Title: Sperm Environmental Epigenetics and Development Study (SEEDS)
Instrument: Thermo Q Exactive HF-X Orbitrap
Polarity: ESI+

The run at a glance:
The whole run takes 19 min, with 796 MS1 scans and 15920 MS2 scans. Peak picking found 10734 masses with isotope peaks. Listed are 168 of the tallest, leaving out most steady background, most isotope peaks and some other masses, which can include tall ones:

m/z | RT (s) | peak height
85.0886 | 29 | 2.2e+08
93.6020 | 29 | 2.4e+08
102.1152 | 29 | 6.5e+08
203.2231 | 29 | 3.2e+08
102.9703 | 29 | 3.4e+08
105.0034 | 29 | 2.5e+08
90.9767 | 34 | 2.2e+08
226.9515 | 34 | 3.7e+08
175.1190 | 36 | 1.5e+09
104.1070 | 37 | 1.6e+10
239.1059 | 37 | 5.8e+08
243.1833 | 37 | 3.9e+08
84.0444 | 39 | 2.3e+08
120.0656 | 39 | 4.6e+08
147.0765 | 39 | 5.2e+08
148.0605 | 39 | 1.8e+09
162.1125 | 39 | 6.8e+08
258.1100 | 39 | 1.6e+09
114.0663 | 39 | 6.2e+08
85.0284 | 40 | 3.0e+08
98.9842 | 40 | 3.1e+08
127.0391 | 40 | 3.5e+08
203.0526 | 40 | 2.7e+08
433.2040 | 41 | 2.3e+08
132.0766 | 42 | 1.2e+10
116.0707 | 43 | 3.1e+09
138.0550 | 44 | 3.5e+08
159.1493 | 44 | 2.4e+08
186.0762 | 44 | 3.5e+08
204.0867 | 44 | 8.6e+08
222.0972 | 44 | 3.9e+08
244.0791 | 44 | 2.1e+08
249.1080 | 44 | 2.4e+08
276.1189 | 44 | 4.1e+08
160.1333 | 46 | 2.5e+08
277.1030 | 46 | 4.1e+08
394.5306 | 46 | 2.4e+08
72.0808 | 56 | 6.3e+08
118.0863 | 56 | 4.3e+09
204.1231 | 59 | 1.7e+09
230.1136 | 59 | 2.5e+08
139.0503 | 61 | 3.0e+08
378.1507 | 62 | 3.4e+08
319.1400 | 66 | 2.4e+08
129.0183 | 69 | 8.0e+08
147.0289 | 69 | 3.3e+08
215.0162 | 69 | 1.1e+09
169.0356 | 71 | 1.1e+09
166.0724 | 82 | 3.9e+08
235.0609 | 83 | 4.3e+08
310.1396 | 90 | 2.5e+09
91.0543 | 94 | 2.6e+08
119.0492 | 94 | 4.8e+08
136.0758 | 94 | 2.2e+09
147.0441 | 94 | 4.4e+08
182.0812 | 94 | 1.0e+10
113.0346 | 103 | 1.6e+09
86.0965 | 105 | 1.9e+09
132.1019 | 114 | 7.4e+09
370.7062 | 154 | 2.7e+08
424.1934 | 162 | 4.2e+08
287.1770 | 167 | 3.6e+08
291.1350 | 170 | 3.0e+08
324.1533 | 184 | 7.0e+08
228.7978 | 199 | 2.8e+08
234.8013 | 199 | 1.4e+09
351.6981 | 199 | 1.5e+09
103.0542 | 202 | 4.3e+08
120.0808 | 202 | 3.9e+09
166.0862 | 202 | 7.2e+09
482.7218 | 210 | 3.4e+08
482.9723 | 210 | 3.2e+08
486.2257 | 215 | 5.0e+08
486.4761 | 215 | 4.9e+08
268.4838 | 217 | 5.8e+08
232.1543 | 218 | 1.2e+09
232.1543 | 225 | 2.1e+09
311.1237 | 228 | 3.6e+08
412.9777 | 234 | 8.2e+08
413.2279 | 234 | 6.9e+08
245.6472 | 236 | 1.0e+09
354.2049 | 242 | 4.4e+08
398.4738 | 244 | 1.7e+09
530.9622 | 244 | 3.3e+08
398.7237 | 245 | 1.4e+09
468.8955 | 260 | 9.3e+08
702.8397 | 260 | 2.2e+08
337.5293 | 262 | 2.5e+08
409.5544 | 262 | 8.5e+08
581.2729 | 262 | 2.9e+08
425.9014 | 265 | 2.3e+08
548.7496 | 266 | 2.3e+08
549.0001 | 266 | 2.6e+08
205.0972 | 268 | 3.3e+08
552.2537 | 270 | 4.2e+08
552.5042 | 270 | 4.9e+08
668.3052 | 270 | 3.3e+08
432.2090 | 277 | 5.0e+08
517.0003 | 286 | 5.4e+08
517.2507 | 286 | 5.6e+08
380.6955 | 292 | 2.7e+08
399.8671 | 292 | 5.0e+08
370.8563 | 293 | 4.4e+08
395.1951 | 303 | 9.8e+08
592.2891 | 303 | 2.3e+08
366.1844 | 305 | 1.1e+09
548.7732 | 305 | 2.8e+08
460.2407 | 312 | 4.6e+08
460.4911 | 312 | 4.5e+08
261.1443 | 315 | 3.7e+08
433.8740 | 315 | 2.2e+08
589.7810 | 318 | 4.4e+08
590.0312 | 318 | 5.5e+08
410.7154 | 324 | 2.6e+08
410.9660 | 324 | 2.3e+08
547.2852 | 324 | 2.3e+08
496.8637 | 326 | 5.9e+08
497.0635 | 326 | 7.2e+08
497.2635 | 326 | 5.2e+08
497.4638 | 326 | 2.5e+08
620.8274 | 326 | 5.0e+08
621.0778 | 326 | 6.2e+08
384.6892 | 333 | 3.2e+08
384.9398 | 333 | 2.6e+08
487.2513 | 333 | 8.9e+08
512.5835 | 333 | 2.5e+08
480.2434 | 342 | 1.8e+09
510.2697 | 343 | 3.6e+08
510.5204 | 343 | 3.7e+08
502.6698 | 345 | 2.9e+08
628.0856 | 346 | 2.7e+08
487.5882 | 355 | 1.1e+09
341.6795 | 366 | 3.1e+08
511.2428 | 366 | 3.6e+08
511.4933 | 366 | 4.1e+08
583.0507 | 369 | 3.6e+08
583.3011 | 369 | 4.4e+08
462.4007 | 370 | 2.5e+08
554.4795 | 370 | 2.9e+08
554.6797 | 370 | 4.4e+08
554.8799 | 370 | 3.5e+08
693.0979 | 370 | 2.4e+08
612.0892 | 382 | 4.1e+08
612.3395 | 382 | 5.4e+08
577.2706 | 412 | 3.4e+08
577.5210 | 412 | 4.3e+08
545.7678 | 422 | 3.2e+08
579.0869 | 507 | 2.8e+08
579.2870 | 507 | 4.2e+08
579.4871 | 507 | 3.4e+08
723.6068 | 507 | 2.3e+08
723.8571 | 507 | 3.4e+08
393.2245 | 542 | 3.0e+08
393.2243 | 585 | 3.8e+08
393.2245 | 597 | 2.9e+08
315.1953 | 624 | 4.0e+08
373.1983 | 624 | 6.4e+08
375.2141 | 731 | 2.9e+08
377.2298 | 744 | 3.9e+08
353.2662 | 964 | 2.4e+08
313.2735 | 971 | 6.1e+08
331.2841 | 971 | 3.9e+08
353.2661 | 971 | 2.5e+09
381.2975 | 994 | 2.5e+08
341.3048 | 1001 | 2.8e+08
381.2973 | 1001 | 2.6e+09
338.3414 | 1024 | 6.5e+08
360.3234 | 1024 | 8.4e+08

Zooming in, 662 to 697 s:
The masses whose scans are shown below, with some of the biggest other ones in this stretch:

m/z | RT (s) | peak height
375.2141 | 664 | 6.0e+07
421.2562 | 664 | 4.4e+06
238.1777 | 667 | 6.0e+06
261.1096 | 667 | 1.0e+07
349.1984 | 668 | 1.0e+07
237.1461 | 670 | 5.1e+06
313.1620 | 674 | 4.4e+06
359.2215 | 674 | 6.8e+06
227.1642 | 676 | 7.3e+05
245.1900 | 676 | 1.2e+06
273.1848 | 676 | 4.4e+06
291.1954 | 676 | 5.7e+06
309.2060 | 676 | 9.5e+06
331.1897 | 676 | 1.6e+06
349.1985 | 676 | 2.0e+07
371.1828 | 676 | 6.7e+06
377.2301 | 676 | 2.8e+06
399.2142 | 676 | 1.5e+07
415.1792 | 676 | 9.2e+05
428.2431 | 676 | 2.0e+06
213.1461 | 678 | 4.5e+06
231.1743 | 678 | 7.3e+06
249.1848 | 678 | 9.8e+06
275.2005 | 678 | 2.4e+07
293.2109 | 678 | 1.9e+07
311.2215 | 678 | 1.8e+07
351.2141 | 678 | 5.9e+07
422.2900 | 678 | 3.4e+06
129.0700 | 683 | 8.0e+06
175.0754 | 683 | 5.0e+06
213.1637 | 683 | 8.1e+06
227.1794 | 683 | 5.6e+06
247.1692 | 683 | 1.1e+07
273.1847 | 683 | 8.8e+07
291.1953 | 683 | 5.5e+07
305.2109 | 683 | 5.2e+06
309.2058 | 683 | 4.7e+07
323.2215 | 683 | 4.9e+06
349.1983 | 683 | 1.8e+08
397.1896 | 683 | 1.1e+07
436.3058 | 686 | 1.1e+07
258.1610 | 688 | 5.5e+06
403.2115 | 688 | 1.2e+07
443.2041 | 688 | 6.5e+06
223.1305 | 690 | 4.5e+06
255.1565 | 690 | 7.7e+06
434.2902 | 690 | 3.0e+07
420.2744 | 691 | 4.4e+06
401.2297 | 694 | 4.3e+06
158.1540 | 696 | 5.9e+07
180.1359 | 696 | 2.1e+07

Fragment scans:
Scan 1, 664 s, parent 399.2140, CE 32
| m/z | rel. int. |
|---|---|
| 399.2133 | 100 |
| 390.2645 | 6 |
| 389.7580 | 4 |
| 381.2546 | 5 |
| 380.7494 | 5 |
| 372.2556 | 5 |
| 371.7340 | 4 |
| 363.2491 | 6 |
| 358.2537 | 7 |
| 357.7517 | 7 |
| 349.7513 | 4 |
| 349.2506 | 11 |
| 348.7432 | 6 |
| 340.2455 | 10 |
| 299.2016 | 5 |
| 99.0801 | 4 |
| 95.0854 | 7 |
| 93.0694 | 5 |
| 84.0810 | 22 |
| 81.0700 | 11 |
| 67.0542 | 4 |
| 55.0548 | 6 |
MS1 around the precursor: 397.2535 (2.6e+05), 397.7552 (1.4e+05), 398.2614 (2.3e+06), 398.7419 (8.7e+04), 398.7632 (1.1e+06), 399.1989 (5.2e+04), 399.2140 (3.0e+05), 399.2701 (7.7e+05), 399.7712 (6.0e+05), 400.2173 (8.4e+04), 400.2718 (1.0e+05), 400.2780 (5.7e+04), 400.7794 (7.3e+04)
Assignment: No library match. No confident formula. Fragments with one fitting formula: 95.0854 C7H11+, 93.0694 C7H9+, 84.0810 C5H10N+, 81.0700 C6H9+, 67.0542 C5H7+, 55.0548 C4H7+. Commonly read as 84.0810 (lysine or pipecolate immonium), though other structures fit. The spectrum may be mixed.

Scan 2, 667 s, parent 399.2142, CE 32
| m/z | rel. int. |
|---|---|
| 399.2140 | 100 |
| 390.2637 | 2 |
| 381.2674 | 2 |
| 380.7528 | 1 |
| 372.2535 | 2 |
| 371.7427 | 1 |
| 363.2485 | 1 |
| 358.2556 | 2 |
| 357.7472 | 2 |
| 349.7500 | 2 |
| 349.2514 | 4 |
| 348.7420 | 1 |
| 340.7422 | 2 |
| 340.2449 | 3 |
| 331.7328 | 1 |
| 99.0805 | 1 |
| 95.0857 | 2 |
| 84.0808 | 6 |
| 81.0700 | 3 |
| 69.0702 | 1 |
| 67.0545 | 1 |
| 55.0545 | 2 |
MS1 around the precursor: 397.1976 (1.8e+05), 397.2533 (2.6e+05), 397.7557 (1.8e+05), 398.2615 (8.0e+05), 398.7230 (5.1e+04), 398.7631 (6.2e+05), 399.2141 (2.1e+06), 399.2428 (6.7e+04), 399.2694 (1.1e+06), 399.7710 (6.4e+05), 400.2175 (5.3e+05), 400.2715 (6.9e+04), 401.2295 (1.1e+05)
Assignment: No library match. No confident formula. Fragments with one fitting formula: 99.0805 C6H11O+, 95.0857 C7H11+, 84.0808 C5H10N+, 81.0700 C6H9+, 69.0702 C5H9+, 67.0545 C5H7+, 55.0545 C4H7+. Commonly read as 84.0808 (lysine or pipecolate immonium), though other structures fit. The spectrum may be mixed.

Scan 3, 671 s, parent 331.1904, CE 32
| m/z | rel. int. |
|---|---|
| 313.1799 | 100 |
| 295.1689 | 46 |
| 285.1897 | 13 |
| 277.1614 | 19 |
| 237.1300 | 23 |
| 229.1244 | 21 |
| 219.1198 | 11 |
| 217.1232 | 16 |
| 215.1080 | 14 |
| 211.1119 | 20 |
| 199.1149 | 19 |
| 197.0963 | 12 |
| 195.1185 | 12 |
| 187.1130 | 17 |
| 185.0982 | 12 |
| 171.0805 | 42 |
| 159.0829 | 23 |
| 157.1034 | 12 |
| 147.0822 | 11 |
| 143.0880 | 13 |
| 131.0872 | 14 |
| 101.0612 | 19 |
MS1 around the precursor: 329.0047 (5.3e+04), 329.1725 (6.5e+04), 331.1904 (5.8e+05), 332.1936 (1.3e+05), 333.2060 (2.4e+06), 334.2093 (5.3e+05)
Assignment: Ion formula C20H27O4+; adduct and structure open. This scan alone may not settle the call.

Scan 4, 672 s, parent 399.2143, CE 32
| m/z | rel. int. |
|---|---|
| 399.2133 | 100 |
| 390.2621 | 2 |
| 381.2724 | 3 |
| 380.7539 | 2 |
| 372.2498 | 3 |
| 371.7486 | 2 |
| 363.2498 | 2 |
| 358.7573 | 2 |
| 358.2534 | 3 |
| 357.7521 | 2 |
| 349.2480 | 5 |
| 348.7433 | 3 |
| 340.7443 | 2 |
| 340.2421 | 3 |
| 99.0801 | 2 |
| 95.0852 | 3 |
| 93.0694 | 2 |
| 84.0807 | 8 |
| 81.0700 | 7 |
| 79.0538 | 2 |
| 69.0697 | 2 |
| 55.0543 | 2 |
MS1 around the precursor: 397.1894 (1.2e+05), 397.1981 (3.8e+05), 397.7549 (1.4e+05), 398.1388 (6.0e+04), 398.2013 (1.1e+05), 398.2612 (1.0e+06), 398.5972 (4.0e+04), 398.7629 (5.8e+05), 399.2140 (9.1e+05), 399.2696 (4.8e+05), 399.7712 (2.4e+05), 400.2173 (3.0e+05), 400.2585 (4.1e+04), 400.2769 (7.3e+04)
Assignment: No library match. No confident formula. Fragments with one fitting formula: 99.0801 C6H11O+, 95.0852 C7H11+, 93.0694 C7H9+, 84.0807 C5H10N+, 81.0700 C6H9+, 79.0538 C6H7+, 69.0697 C5H9+, 55.0543 C4H7+. Commonly read as 84.0807 (lysine or pipecolate immonium), though other structures fit. The spectrum may be mixed.

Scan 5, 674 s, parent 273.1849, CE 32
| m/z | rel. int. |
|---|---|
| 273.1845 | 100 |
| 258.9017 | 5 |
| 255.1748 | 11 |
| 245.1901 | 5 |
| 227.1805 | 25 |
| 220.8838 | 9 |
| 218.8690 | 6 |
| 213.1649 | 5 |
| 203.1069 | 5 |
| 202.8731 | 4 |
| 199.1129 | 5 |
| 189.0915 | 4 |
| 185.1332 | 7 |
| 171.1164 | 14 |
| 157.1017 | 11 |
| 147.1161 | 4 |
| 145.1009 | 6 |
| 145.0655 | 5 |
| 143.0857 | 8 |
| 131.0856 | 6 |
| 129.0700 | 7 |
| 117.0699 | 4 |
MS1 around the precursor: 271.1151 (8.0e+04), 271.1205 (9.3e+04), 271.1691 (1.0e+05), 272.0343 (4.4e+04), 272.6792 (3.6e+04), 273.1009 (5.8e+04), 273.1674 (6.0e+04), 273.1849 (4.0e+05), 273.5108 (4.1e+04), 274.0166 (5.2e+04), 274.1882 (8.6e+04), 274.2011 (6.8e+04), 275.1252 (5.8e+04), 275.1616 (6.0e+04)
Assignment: Ion formula C18H25O2+; adduct and structure open. Estimated probability 1.00.
Peak formulas, by exact mass: 273.1845 C18H25O2+ (precursor); 255.1748 C18H23O+ loss of H2O; 245.1901 C17H25O+ loss of CO; 227.1805 C17H23+ loss of CH2O2; 213.1649 C16H21+ loss of C2H4O2; 203.1069 C13H15O2+ loss of C5H10; 189.0915 C12H13O2+ loss of C6H12; 185.1332 C14H17+ loss of C4H8O2; 171.1164 C13H15+; 157.1017 C12H13+; 147.1161 C11H15+; 145.1009 C11H13+; 145.0655 C10H9O+; 143.0857 C11H11+; 131.0856 C10H11+; 129.0700 C10H9+; 117.0699 C9H9+

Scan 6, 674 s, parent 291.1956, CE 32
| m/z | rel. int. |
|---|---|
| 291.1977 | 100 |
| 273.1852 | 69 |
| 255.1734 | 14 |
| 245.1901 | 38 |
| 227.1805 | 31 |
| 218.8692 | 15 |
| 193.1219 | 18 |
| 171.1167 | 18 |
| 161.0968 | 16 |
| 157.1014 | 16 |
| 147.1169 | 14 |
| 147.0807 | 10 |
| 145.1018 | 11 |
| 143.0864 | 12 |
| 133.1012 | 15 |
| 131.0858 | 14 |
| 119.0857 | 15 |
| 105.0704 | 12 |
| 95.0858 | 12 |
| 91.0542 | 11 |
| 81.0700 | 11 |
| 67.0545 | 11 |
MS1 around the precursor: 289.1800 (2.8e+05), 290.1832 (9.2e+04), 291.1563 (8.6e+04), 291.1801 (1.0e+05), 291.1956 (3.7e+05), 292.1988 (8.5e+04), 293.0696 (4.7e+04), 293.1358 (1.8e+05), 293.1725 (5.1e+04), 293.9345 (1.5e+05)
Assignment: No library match. No confident formula. Mass differences fit H2O to 273.1852, CH2O2 to 245.1901, CH2O2 + H2O to 227.1805. Fragments with one fitting formula: 171.1167 C13H15+, 157.1014 C12H13+, 147.1169 C11H15+, 145.1018 C11H13+, 133.1012 C10H13+, 131.0858 C10H11+, 119.0857 C9H11+, 105.0704 C8H9+, 95.0858 C7H11+, 91.0542 C7H7+, 81.0700 C6H9+, 67.0545 C5H7+. Commonly read as 91.0542 (benzyl or tropylium), though other structures fit.

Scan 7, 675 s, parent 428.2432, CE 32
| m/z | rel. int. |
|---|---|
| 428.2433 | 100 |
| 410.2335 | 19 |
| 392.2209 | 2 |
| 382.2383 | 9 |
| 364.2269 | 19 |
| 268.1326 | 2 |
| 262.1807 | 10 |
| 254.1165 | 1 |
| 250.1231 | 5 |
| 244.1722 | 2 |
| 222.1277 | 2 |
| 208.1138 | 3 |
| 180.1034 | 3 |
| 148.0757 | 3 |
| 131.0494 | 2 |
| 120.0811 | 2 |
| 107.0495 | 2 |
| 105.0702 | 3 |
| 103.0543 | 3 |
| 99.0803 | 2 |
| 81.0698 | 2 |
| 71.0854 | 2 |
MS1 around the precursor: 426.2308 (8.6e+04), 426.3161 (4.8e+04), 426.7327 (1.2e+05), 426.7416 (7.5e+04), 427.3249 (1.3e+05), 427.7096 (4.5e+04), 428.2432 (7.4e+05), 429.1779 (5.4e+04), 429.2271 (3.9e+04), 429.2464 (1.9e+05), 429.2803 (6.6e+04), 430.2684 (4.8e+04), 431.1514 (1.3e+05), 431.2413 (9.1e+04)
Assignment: Ion formula C25H34NO5+; adduct and structure open. Estimated probability 0.99.
Peak formulas, by exact mass: 428.2433 C25H34NO5+ (precursor); 410.2335 C25H32NO4+ loss of H2O; 392.2209 C25H30NO3+ loss of 2 H2O; 382.2383 C24H32NO3+ loss of CH2O2; 364.2269 C24H30NO2+ loss of CH2O2 + H2O; 268.1326 C17H18NO2+; 262.1807 C16H24NO2+; 250.1231 C17H16NO+; 222.1277 C16H16N+; 148.0757 C9H10NO+; 131.0494 C9H7O+; 120.0811 C8H10N+; 107.0495 C7H7O+; 105.0702 C8H9+; 103.0543 C8H7+; 99.0803 C6H11O+; 81.0698 C6H9+; 71.0854 C5H11+

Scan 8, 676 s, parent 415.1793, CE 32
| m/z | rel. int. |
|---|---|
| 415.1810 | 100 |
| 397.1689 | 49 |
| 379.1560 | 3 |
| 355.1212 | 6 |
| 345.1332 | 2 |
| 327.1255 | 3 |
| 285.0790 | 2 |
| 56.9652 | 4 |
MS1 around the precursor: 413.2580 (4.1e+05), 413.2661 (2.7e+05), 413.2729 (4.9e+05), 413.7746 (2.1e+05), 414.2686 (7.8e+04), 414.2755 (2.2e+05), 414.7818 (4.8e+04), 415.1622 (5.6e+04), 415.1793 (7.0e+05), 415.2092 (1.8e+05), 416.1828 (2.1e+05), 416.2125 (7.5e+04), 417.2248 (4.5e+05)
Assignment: Reads as metal adduct ion. Estimated probability 0.50.

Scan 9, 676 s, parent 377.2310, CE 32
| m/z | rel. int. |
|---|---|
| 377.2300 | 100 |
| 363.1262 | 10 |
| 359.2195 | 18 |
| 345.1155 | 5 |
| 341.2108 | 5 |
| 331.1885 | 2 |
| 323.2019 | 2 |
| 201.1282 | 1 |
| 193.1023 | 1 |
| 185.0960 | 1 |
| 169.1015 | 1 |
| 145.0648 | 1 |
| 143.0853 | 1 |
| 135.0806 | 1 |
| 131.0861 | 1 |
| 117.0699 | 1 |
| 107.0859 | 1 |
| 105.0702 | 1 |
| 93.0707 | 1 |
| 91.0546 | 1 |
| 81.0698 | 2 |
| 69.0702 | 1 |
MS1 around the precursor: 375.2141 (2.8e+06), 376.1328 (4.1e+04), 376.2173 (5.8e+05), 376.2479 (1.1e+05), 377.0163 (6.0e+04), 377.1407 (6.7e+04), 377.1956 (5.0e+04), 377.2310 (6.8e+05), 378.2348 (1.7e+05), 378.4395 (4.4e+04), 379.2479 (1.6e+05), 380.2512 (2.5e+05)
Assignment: Likely formula C20H34O5 ([M+Na]+, ion C20H34NaO5+).

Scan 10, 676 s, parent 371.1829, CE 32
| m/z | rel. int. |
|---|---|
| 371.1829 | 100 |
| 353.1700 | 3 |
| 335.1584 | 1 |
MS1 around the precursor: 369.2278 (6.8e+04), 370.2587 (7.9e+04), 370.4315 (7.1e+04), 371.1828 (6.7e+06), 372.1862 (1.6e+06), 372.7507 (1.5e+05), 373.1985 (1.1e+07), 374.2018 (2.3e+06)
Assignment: Ion formula probably C20H28NaO5+. This scan alone may not settle the call.

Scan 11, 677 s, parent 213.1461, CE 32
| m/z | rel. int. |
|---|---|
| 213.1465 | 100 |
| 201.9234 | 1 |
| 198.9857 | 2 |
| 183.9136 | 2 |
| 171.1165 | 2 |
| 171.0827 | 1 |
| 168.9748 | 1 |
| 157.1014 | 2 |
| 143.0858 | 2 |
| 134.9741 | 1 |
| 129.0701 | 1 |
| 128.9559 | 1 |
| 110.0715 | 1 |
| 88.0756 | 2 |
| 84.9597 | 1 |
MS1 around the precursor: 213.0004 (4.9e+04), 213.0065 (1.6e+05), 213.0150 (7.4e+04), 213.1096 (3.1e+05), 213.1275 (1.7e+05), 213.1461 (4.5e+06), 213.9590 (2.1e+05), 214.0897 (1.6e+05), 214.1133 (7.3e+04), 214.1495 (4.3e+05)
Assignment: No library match. No confident formula. Fragments with one fitting formula: 110.0715 C5H8N3+. Commonly read as 110.0715 (histidine immonium), though other structures fit.

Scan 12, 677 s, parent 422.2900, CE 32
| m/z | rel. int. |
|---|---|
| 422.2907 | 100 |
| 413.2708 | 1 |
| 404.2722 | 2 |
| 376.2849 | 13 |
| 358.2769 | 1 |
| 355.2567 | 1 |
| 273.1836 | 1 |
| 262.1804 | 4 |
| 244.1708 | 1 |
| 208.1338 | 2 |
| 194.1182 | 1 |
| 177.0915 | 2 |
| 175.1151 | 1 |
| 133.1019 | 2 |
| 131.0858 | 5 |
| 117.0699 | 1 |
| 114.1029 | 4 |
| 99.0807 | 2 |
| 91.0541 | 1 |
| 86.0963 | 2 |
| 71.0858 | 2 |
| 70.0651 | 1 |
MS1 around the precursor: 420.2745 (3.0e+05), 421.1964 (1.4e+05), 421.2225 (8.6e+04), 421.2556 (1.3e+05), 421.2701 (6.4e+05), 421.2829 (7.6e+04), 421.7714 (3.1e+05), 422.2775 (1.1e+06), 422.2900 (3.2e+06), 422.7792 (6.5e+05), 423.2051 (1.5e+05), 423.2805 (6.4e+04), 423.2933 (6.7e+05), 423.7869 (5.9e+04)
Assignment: Likely formula C24H39NO5 ([M+H]+, ion C24H40NO5+). Estimated probability 0.80.
Peak formulas, by exact mass: 422.2907 C24H40NO5+ (precursor); 376.2849 C23H38NO3+ loss of CH2O2; 262.1804 C16H24NO2+; 208.1338 C12H18NO2+; 194.1182 C11H16NO2+; 177.0915 C11H13O2+; 133.1019 C10H13+; 131.0858 C10H11+; 117.0699 C9H9+; 99.0807 C6H11O+; 91.0541 C7H7+; 86.0963 C5H12N+; 71.0858 C5H11+; 70.0651 C4H8N+

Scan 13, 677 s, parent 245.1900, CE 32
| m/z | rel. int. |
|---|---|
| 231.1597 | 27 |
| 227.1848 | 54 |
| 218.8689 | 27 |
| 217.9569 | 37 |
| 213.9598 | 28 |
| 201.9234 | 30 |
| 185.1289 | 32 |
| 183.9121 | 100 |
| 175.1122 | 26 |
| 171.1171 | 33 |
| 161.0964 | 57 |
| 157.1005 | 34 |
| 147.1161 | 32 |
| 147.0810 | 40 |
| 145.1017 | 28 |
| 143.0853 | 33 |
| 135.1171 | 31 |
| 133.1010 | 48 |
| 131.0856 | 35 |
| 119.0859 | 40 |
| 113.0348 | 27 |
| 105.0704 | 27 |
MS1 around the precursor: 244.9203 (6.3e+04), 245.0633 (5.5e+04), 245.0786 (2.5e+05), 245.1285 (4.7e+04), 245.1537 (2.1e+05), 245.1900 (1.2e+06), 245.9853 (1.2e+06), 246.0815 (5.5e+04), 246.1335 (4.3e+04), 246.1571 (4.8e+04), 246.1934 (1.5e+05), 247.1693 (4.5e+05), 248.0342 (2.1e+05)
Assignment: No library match. No confident formula. Fragments with one fitting formula: 171.1171 C13H15+, 145.1017 C11H13+, 143.0853 C11H11+, 135.1171 C10H15+, 133.1010 C10H13+, 131.0856 C10H11+, 119.0859 C9H11+, 105.0704 C8H9+.

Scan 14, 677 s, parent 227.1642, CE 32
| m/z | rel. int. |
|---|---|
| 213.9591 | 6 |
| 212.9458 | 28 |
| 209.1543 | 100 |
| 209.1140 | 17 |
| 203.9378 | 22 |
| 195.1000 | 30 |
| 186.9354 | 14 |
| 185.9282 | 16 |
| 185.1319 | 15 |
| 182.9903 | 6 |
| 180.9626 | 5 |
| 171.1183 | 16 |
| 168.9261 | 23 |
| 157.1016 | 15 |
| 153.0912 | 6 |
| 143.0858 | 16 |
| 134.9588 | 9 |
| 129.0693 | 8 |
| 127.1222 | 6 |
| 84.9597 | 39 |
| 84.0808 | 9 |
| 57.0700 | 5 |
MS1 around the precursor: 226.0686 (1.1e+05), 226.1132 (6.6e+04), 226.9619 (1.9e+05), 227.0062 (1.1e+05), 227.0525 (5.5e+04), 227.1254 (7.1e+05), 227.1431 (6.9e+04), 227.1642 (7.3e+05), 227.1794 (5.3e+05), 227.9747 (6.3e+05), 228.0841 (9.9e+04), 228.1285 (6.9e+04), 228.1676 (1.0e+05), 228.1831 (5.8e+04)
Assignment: Likely formula C13H22O3 ([M+H]+, ion C13H23O3+). The spectrum may be mixed.

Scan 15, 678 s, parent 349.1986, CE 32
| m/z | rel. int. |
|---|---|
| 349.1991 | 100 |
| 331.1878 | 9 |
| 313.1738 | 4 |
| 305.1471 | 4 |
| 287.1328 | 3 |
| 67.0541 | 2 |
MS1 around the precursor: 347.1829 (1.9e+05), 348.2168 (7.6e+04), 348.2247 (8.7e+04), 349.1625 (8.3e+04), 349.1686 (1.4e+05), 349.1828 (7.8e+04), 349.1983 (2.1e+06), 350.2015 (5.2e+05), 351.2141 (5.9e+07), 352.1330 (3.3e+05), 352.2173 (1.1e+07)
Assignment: Ion formula probably C18H30NaO5+.

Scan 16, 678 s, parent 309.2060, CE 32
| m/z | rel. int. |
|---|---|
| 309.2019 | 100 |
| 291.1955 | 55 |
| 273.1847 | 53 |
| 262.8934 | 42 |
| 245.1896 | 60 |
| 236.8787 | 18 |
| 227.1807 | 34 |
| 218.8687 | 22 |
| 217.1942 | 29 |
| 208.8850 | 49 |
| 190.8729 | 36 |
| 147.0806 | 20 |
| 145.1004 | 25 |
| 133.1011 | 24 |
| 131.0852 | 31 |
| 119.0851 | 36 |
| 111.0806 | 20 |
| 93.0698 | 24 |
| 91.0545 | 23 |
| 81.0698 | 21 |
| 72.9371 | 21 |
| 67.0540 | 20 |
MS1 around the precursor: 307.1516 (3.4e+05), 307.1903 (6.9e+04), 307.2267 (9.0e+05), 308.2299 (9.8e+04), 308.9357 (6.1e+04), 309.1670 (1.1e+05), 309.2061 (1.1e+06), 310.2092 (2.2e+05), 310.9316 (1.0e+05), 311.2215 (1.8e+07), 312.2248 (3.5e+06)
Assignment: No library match. Formula candidates: C18H29O4+ 0.91. If C18H29O4+: assigned product ions: 291.1955 C18H27O3+, 273.1847 C18H25O2+, 245.1896 C17H25O+, 147.0806 C10H11O+, 145.1004 C11H13+, 133.1011 C10H13+, 131.0852 C10H11+, 119.0851 C9H11+, 111.0806 C7H11O+, 93.0698 C7H9+, 91.0545 C7H7+, 81.0698 C6H9+, 67.0540 C5H7+. Mass differences fit H2O to 291.1955, 2 H2O to 273.1847, CH2O2 + H2O to 245.1896.

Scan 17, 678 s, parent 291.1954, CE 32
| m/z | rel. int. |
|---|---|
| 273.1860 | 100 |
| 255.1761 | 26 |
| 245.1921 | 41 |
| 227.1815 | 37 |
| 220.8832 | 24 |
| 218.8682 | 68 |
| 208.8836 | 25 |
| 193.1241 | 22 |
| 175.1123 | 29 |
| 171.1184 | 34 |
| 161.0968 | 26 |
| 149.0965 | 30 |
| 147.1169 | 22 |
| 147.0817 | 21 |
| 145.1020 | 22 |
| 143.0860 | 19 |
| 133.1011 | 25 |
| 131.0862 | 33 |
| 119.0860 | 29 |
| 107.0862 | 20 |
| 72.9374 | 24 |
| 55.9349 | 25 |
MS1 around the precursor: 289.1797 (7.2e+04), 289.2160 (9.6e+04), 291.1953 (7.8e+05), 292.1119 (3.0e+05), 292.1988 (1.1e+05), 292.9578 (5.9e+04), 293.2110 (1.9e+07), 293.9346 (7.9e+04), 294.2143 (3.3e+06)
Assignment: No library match. No confident formula. Mass differences fit H2O to 273.1860. Fragments with one fitting formula: 149.0965 C10H13O+, 147.1169 C11H15+, 143.0860 C11H11+, 133.1011 C10H13+, 131.0862 C10H11+, 119.0860 C9H11+, 107.0862 C8H11+.

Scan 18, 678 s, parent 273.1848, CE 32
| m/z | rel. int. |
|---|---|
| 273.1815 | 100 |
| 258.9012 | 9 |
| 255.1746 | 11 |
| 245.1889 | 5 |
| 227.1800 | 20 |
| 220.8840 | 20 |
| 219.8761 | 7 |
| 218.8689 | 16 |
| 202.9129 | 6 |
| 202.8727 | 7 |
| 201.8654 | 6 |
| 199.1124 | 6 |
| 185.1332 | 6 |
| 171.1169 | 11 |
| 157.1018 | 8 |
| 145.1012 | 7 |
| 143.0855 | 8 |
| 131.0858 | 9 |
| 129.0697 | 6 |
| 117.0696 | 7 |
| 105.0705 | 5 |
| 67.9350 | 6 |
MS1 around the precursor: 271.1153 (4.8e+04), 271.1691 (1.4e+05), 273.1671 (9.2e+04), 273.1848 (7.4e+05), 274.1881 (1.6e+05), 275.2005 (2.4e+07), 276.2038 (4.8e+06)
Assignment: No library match. No confident formula. Mass differences fit H2O to 255.1746, CH2O2 to 227.1800. Fragments with one fitting formula: 171.1169 C13H15+, 157.1018 C12H13+, 145.1012 C11H13+, 143.0855 C11H11+, 131.0858 C10H11+, 129.0697 C10H9+, 117.0696 C9H9+, 105.0705 C8H9+.

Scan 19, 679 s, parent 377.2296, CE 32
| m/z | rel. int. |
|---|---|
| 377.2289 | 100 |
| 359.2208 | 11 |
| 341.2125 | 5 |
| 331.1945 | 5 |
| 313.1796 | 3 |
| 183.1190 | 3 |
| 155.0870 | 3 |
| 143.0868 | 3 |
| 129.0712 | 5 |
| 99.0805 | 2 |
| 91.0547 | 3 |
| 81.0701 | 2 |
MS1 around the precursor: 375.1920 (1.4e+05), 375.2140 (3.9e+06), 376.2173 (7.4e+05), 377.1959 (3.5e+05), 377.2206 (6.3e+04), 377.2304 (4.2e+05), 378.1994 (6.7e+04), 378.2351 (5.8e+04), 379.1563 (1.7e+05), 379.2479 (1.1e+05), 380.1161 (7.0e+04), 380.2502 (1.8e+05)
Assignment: Ion formula probably C20H34NaO5+. The spectrum may be mixed.

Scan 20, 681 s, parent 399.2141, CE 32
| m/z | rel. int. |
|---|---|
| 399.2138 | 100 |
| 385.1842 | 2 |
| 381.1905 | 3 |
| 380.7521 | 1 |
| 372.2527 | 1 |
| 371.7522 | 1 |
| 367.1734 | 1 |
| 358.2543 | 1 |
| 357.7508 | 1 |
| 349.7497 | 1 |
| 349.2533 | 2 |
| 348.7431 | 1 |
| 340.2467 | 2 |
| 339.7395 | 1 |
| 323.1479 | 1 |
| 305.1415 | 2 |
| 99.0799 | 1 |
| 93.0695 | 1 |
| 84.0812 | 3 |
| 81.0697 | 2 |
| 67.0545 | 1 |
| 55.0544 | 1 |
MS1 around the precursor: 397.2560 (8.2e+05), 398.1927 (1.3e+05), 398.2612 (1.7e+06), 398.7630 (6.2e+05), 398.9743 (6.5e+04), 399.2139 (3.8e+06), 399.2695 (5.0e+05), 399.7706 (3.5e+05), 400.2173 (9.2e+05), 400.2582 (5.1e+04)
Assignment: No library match. No confident formula. Fragments with one fitting formula: 93.0695 C7H9+, 84.0812 C5H10N+, 81.0697 C6H9+, 67.0545 C5H7+, 55.0544 C4H7+. Commonly read as 84.0812 (lysine or pipecolate immonium), though other structures fit.

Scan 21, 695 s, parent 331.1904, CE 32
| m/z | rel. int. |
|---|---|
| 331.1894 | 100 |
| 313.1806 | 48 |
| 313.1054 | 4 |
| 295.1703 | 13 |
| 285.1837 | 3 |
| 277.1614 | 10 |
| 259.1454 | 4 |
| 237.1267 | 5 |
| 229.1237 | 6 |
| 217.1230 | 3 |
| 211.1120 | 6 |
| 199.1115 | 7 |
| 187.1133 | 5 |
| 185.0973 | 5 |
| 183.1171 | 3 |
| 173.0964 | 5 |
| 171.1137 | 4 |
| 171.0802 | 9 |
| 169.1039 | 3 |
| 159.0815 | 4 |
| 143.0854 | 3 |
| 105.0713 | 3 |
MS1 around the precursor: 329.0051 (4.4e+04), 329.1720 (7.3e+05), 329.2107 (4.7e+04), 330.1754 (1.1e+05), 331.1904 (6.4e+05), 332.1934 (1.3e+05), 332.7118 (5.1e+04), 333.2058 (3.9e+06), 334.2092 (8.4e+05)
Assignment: This mass peaks at the same time as that of scan 9, which has this ion among its fragments, so it may be a piece formed before the scan. Going by this scan only: Ion formula C20H27O4+; adduct and structure open. Estimated probability 0.99.
Peak formulas, by exact mass: 331.1894 C20H27O4+ (precursor); 313.1806 C20H25O3+ loss of H2O; 295.1703 C20H23O2+ loss of 2 H2O; 237.1267 C17H17O+; 217.1230 C14H17O2+; 211.1120 C15H15O+; 199.1115 C14H15O+; 185.0973 C13H13O+; 183.1171 C14H15+; 173.0964 C12H13O+; 171.0802 C12H11O+; 159.0815 C11H11O+; 143.0854 C11H11+

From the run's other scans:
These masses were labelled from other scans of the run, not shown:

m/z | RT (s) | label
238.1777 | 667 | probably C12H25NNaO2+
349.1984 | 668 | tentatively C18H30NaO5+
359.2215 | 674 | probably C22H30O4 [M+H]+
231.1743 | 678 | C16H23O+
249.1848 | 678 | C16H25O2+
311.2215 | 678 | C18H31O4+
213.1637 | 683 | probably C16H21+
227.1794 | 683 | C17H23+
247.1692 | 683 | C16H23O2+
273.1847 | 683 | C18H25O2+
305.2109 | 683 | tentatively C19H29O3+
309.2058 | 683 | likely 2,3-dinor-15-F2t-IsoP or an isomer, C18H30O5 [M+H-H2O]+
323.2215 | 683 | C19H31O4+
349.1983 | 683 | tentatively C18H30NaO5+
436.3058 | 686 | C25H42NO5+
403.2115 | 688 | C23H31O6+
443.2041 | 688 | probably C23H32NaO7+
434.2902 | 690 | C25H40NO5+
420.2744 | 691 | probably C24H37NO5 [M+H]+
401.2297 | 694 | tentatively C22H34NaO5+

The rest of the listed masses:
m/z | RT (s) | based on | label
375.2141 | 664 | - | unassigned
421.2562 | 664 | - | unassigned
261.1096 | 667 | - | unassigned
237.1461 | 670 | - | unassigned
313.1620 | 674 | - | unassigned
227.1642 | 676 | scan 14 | probably C13H22O3 [M+H]+ (the spectrum may be mixed)
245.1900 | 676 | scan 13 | unassigned
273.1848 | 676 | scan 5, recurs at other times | C18H25O2+ (perhaps background, or a peak's tail)
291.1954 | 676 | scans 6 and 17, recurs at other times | unassigned (perhaps background, or a peak's tail)
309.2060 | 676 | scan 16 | unassigned
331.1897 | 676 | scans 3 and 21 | probably C20H27O4+
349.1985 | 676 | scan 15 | tentatively C18H30NaO5+
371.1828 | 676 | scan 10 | tentatively C20H28NaO5+
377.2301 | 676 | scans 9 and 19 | probably C20H34O5 [M+Na]+
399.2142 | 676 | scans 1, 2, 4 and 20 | unassigned
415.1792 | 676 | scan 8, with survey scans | probably an isotope peak of 413.1846
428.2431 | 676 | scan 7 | C25H34NO5+
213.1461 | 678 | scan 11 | unassigned
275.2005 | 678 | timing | probably [M+H-2H2O]+ of the molecule that gives 311.2215 (C18H30O4)
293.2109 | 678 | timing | probably [M+H-H2O]+ of the molecule that gives 311.2215 (C18H30O4)
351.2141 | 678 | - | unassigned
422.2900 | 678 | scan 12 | probably C24H39NO5 [M+H]+
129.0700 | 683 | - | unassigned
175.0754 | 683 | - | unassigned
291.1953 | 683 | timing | probably [M+H-2H2O]+ of the molecule that gives 309.2058 (likely 2,3-dinor-15-F2t-IsoP or an isomer)
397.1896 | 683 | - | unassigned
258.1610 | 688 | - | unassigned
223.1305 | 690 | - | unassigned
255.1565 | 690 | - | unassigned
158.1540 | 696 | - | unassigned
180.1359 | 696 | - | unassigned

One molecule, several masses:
- At 678 s, 3 masses probably come from one molecule, C18H30O4: 311.2215 [M+H]+, 293.2109 [M+H-H2O]+ and 275.2005 [M+H-2H2O]+.
- At 683 s, 2 masses probably come from one molecule, likely 2,3-dinor-15-F2t-IsoP or an isomer (C18H30O5): 309.2058 [M+H-H2O]+ and 291.1953 [M+H-2H2O]+.